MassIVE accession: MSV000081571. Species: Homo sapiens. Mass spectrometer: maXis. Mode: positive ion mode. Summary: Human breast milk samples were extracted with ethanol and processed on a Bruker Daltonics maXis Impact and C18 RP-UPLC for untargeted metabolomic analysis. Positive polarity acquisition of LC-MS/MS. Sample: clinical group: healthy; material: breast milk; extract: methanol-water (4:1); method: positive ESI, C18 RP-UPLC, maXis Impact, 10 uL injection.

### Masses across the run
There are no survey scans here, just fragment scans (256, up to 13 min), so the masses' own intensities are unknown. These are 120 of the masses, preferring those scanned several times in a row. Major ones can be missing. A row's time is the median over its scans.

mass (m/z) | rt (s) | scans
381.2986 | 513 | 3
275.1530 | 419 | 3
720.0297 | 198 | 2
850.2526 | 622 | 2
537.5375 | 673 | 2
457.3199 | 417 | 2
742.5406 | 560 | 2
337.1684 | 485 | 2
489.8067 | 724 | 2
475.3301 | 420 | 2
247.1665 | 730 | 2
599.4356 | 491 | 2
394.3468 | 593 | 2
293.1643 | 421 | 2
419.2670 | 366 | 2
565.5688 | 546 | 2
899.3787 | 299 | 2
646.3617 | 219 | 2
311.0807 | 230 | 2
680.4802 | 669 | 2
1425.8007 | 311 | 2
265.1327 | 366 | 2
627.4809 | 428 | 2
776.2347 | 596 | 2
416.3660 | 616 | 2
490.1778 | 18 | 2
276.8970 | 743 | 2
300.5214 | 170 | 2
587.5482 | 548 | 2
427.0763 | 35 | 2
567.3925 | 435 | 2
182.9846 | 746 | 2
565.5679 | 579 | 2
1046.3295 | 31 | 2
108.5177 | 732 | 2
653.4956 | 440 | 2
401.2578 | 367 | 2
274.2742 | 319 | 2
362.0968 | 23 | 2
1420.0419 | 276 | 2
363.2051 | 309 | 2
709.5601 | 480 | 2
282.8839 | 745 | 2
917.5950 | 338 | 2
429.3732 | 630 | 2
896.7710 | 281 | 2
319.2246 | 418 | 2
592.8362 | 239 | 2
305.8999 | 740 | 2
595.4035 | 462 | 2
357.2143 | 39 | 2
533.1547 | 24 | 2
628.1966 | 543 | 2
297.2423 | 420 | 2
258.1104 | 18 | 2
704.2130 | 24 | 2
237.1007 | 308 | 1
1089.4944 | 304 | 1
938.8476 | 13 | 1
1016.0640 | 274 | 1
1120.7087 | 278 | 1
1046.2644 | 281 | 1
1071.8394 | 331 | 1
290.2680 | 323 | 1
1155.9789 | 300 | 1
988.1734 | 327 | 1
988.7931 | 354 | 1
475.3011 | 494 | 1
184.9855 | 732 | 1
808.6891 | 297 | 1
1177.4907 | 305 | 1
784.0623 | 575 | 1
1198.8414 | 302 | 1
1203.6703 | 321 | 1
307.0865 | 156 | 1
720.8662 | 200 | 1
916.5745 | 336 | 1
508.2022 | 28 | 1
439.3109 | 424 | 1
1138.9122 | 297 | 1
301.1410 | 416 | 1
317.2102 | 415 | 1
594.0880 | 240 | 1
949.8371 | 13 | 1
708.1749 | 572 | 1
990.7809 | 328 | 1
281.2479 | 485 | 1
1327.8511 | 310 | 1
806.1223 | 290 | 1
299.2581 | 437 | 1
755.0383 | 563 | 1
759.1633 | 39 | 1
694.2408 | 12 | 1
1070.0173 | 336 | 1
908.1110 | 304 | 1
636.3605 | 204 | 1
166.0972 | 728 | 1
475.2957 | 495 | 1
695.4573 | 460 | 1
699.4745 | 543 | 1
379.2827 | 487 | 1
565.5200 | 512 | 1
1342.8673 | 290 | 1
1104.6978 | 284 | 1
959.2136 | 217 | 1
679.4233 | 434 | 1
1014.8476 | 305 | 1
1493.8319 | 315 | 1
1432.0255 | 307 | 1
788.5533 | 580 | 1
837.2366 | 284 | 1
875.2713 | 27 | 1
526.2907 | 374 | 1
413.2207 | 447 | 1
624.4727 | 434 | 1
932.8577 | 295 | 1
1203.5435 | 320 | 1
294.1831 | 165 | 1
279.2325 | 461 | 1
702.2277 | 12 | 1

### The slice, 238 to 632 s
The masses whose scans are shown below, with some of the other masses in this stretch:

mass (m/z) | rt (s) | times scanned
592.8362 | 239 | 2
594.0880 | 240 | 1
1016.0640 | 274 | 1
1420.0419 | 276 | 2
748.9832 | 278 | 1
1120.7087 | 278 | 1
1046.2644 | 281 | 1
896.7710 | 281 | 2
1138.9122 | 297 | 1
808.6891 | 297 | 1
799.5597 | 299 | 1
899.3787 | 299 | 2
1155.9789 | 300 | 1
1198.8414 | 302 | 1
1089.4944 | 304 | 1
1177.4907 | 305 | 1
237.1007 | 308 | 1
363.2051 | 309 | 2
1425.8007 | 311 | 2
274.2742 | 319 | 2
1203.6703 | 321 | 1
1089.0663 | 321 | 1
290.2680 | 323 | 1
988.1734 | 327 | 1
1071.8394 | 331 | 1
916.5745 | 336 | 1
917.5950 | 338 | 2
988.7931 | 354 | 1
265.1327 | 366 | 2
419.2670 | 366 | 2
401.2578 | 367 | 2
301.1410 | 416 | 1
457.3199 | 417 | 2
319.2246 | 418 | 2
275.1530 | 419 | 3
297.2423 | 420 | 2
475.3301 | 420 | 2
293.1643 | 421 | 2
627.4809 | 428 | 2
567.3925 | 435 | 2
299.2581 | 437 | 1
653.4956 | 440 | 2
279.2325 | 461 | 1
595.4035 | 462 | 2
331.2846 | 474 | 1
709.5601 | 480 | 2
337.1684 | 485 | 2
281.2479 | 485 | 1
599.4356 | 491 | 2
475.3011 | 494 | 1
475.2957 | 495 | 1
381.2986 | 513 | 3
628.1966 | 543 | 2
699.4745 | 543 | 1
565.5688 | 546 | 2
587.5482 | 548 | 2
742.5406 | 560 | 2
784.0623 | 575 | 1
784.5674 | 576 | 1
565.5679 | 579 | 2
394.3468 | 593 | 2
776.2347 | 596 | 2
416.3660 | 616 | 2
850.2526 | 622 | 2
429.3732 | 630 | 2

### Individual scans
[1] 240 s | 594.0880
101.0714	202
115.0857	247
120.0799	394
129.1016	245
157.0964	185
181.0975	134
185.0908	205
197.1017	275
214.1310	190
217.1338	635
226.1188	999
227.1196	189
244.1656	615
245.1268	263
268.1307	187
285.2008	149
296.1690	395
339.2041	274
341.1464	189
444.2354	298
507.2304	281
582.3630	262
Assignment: By mass alone: 120.0799 C8H10N+, 115.0857 C5H11N2O+, 101.0714 C4H9N2O+. No formula scored well. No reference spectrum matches.

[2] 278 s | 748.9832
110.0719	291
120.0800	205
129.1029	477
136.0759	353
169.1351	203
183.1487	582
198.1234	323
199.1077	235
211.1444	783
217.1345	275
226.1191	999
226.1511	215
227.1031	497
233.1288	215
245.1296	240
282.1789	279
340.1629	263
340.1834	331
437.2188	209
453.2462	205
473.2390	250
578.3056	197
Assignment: By mass alone: 136.0759 C8H10NO+, 129.1029 C6H13N2O+, 120.0800 C8H10N+. No formula scored well. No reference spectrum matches.

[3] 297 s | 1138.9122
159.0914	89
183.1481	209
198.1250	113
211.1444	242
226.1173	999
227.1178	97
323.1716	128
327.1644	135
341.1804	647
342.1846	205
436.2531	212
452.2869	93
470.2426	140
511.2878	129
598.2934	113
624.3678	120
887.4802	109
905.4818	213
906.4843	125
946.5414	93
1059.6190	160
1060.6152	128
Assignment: By mass alone: 159.0914 C10H11N2+. No formula scored well. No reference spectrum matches.

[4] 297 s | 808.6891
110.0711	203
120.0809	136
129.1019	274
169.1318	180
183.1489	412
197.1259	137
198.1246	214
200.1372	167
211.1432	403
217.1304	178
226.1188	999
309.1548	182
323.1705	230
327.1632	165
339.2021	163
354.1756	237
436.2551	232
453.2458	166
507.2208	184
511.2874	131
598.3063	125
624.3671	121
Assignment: By mass alone: 120.0809 C8H10N+, 110.0711 C5H8N3+. No formula scored well. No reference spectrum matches.

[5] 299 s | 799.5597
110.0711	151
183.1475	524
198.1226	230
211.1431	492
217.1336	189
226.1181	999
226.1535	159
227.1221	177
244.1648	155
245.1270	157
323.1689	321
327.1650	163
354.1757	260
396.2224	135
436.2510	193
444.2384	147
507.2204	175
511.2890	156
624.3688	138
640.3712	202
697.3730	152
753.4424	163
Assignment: By mass alone: 110.0711 C5H8N3+. No formula scored well. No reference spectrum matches.

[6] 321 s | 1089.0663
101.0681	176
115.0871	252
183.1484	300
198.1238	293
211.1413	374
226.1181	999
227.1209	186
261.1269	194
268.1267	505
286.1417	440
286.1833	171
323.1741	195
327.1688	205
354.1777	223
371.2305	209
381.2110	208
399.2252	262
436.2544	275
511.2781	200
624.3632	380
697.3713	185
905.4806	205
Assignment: By mass alone: 115.0871 C5H11N2O+. No formula scored well. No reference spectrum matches.

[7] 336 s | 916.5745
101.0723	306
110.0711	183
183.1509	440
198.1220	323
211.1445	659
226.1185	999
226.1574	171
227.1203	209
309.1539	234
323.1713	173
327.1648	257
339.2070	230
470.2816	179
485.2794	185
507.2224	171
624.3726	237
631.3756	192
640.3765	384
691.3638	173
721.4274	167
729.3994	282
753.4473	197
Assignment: By mass alone: 110.0711 C5H8N3+. No formula scored well. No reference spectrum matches.

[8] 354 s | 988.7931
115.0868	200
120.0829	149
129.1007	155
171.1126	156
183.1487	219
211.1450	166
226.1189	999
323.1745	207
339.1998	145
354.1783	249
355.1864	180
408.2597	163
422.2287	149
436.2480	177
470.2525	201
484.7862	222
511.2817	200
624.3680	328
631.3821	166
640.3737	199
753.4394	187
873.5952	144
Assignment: By mass alone: 115.0868 C5H11N2O+. No formula scored well. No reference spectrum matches.

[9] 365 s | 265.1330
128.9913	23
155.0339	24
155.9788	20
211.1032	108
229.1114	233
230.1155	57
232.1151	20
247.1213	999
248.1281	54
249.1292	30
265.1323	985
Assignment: Ion formula probably C17H17N2O+. This scan alone may not settle the call.

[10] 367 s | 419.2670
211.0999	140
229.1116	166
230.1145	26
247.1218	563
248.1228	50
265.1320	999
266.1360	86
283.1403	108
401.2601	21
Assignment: Candidate ion formulas, none certain: C20H40N2O5P+, score 0.11. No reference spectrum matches.

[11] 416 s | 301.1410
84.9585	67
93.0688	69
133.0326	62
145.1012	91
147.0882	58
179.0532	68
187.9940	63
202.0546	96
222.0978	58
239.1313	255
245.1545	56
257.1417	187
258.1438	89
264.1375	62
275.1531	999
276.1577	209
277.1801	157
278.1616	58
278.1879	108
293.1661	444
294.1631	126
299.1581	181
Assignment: Composition C16H22NaO4+; not identified further. This ion alone may not settle the call. Some main peaks are unassigned, so the spectrum may be mixed.

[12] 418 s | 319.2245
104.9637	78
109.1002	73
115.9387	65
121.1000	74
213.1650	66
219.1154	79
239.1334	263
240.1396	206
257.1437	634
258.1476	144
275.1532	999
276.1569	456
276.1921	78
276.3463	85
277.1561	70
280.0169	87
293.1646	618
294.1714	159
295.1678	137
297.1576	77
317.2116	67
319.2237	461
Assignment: Composition C18H32NaO3+; not identified further. This ion alone may not settle the call. Some main peaks are unassigned, so the spectrum may be mixed.

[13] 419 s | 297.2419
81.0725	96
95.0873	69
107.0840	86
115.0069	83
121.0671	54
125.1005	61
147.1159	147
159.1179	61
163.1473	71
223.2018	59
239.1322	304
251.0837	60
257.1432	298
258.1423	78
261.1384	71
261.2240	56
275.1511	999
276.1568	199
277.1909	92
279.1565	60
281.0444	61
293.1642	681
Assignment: Composition C18H33O3+; not identified further. This scan alone may not settle the call. Some main peaks are unassigned, so the spectrum may be mixed.

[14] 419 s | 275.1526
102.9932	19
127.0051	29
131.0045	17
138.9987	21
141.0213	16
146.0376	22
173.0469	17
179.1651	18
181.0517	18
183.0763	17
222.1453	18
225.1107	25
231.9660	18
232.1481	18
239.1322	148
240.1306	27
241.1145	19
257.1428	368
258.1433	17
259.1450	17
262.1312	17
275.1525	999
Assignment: Precursor loses H2O to 257.1428, 2 H2O to 239.1322. No formula scored well. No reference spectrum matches.

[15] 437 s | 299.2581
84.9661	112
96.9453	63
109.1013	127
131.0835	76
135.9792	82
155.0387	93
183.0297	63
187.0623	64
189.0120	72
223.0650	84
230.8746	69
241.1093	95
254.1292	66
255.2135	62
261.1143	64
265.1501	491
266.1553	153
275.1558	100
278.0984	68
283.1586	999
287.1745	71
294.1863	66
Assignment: Ion formula probably C18H35O3+. This scan alone may not settle the call. Some main peaks are unassigned, so the spectrum may be mixed.

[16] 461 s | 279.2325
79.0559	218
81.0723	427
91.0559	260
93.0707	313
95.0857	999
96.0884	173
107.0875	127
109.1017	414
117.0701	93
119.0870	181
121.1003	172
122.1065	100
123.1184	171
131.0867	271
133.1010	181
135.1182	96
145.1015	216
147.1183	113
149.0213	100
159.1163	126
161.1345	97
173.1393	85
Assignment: Composition C18H31O2+; not identified further. This scan alone may not settle the call. (p = 0.97).
Annotated peaks:
- 93.0707: C7H9+
- 95.0857: C7H11+
- 109.1017: C8H13+
- 117.0701: C9H9+
- 121.1003: C9H13+
- 133.1010: C10H13+
- 145.1015: C11H13+

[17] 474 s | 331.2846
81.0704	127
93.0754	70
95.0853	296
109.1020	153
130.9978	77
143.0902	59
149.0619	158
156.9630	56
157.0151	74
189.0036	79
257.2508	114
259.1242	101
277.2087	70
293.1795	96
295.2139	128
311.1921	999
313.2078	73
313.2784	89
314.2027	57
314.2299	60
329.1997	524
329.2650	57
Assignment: C19H39O4+; most likely C19H38O4 as [M+H]+. No structure assigned. Some main peaks are unassigned, so the spectrum may be mixed.

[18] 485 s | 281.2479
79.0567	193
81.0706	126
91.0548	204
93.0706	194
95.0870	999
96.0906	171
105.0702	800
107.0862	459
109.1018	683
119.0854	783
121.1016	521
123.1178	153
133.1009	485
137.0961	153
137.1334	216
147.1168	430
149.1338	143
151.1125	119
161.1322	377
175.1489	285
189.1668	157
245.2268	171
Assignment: Composition C18H33O2+; not identified further. (p = 1.00).
Annotated peaks:
- 81.0706: C6H9+
- 91.0548: C7H7+
- 93.0706: C7H9+
- 105.0702: C8H9+
- 107.0862: C8H11+
- 109.1018: C8H13+
- 119.0854: C9H11+
- 121.1016: C9H13+
- 123.1178: C9H15+
- 133.1009: C10H13+
- 137.0961: C9H13O+
- 137.1334: C10H17+
- 147.1168: C11H15+
- 151.1125: C10H15O+
- 245.2268: C18H29+ (loss of 2 H2O)

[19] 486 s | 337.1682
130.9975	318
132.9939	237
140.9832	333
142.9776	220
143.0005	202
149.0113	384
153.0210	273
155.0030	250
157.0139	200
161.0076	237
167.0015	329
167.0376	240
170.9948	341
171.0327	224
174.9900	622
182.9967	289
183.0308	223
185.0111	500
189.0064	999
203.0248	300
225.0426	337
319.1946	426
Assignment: Reads as metal adduct ion. This scan alone may not settle the call. (p = 0.52)

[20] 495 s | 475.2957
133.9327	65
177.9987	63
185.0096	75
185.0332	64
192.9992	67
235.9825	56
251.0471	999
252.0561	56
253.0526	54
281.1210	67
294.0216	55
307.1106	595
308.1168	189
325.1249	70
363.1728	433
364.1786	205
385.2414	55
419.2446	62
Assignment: C28H44O4P+; most likely C28H43O4P as [M+H]+. No structure assigned. (p = 0.87).
Annotated peaks:
- 251.0471: C12H12O4P+
- 307.1106: C16H20O4P+
- 363.1728: C20H28O4P+
Chance of each structure for C28H43O4P [M+H]+:
- bis(2,4-ditert-butylphenyl) hydrogen phosphate, CC(C)(C)c1ccc(OP(=O)(O)Oc2ccc(C(C)(C)C)cc2C(C)(C)C)c(C(C)(C)C)c1 (0.52)
- something else (0.48)

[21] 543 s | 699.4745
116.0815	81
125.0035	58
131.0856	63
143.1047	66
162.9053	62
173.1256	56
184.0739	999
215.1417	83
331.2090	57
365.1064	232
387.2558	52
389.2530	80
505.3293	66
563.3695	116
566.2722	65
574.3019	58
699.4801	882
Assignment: By mass alone: 131.0856 C10H11+, 116.0815 C4H10N3O+. No formula scored well. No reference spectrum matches.

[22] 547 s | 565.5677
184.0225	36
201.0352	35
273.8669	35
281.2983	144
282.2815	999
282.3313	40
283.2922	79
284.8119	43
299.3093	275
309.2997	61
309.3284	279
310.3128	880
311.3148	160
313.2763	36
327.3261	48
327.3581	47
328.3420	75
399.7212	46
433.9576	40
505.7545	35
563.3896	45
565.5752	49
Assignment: Composition C36H73N2O2+; not identified further. This scan alone may not settle the call.

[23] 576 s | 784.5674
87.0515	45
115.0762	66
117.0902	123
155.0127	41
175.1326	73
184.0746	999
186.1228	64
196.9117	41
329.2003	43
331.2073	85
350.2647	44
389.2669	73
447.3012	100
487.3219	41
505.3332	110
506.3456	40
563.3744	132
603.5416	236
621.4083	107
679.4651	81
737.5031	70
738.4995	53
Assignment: Ion formula probably C44H83NO6PS+. This scan alone may not settle the call.

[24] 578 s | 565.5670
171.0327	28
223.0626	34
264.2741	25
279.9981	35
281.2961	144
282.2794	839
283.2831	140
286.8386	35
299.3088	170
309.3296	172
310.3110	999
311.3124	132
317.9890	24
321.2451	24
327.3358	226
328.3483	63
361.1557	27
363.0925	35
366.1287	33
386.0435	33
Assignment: Ion formula probably C36H73N2O2+. This spectrum alone may not be enough to confirm it. (p = 0.83).
Annotated peaks:
- 281.2961: C18H37N2+
- 282.2794: C18H36NO+
- 310.3110: C20H40NO+
- 327.3358: C20H43N2O+
Chance of each structure for C36H72N2O2 [M+H]+:
- N-[2-(hexadecanoylamino)ethyl]octadecanamide, CCCCCCCCCCCCCCCCCC(=O)NCCNC(=O)CCCCCCCCCCCCCCC (0.11)
- CCCCCCCCCCCCCCCC(=O)NCCN(CC)C(=O)CCCCCCCCCCCCCCC (in silico) (0.05)
- something else (0.84)

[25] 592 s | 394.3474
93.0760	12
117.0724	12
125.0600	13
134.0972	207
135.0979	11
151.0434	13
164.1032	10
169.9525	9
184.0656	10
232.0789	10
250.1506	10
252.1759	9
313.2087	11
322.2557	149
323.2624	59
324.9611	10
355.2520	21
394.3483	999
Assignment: [M+H]+ of C28H43N; probably DODPA, CC(C)(C)CC(C)(C)c1ccc(Nc2ccc(C(C)(C)CC(C)(C)C)cc2)cc1 or a near isomer. This scan alone may not settle the call. (p = 0.76).
Annotated peaks:
- 134.0972: C9H12N+
- 252.1759: C18H22N+
- 323.2624: C23H33N+•
- 394.3483: C28H44N+ (precursor)
Chance of each structure for C28H43N [M+H]+:
- DODPA, CC(C)(C)CC(C)(C)c1ccc(Nc2ccc(C(C)(C)CC(C)(C)C)cc2)cc1 (0.43)
- CCCCCC(C)(C)c1ccc(Nc2ccc(C(C)(C)CCCCC)cc2)cc1 (0.12)
- CCC(C)(C)C(C)(C)c1ccc(Nc2ccc(C(C)(C)C(C)(C)CC)cc2)cc1 (0.04)
- CCCC(C)C(C)(C)c1ccc(Nc2ccc(C(C)(C)C(C)CCC)cc2)cc1 (0.03)
- something else (0.38)

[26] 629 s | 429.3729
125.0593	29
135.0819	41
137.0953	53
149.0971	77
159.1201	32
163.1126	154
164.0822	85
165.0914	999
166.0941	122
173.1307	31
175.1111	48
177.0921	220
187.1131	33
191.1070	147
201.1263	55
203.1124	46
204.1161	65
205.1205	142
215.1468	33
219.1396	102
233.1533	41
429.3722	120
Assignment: Composition C29H49O2+; not identified further. This scan alone may not settle the call. (p = 0.97).
Annotated peaks:
- 137.0953: C9H13O+
- 163.1126: C11H15O+
- 165.0914: C10H13O2+
- 175.1111: C12H15O+
- 191.1070: C12H15O2+
- 233.1533: C15H21O2+
- 429.3722: C29H49O2+ (precursor)

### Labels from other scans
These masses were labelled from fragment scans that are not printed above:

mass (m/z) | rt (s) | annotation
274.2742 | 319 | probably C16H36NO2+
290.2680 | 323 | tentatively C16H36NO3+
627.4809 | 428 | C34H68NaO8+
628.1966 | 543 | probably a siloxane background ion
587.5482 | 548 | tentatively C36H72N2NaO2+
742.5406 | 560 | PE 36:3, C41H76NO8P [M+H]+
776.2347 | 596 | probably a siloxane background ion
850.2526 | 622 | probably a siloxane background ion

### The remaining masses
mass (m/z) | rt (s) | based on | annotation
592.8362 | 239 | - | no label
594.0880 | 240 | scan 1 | no label
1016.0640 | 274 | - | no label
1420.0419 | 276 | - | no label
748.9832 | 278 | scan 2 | no label
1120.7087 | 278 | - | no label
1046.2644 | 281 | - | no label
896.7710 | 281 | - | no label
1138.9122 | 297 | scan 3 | no label
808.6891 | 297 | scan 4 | no label
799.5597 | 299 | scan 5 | no label
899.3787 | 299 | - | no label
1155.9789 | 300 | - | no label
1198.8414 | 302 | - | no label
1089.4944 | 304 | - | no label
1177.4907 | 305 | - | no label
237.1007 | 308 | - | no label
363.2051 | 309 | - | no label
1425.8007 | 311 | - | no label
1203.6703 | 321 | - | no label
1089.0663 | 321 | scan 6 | no label
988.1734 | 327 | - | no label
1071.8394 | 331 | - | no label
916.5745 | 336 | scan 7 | no label
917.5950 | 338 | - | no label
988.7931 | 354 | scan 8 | no label
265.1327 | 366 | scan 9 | tentatively C17H17N2O+
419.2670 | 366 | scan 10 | no label
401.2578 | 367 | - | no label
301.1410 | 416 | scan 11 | probably C16H22NaO4+ (the spectrum may be mixed)
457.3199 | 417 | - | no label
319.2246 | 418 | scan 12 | probably C18H32NaO3+ (the spectrum may be mixed)
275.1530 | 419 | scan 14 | no label
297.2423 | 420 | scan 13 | probably C18H33O3+ (the spectrum may be mixed)
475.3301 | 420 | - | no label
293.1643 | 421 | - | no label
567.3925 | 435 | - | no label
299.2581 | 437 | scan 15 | tentatively C18H35O3+ (the spectrum may be mixed)
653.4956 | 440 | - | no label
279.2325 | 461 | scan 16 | probably C18H31O2+
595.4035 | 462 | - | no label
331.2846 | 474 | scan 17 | probably C19H38O4 [M+H]+ (the spectrum may be mixed)
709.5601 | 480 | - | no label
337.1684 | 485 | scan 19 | probably a metal adduct ion
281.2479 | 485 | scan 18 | C18H33O2+
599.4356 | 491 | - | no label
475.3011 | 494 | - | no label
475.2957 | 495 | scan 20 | probably C28H43O4P [M+H]+
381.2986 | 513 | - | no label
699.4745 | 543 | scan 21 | no label
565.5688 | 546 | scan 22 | probably C36H73N2O2+
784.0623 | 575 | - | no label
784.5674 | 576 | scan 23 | tentatively C44H83NO6PS+
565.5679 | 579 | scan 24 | tentatively C36H73N2O2+
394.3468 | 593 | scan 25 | likely DODPA or an isomer, C28H43N [M+H]+, usually a lab contaminant
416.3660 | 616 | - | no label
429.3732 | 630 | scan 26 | probably C29H49O2+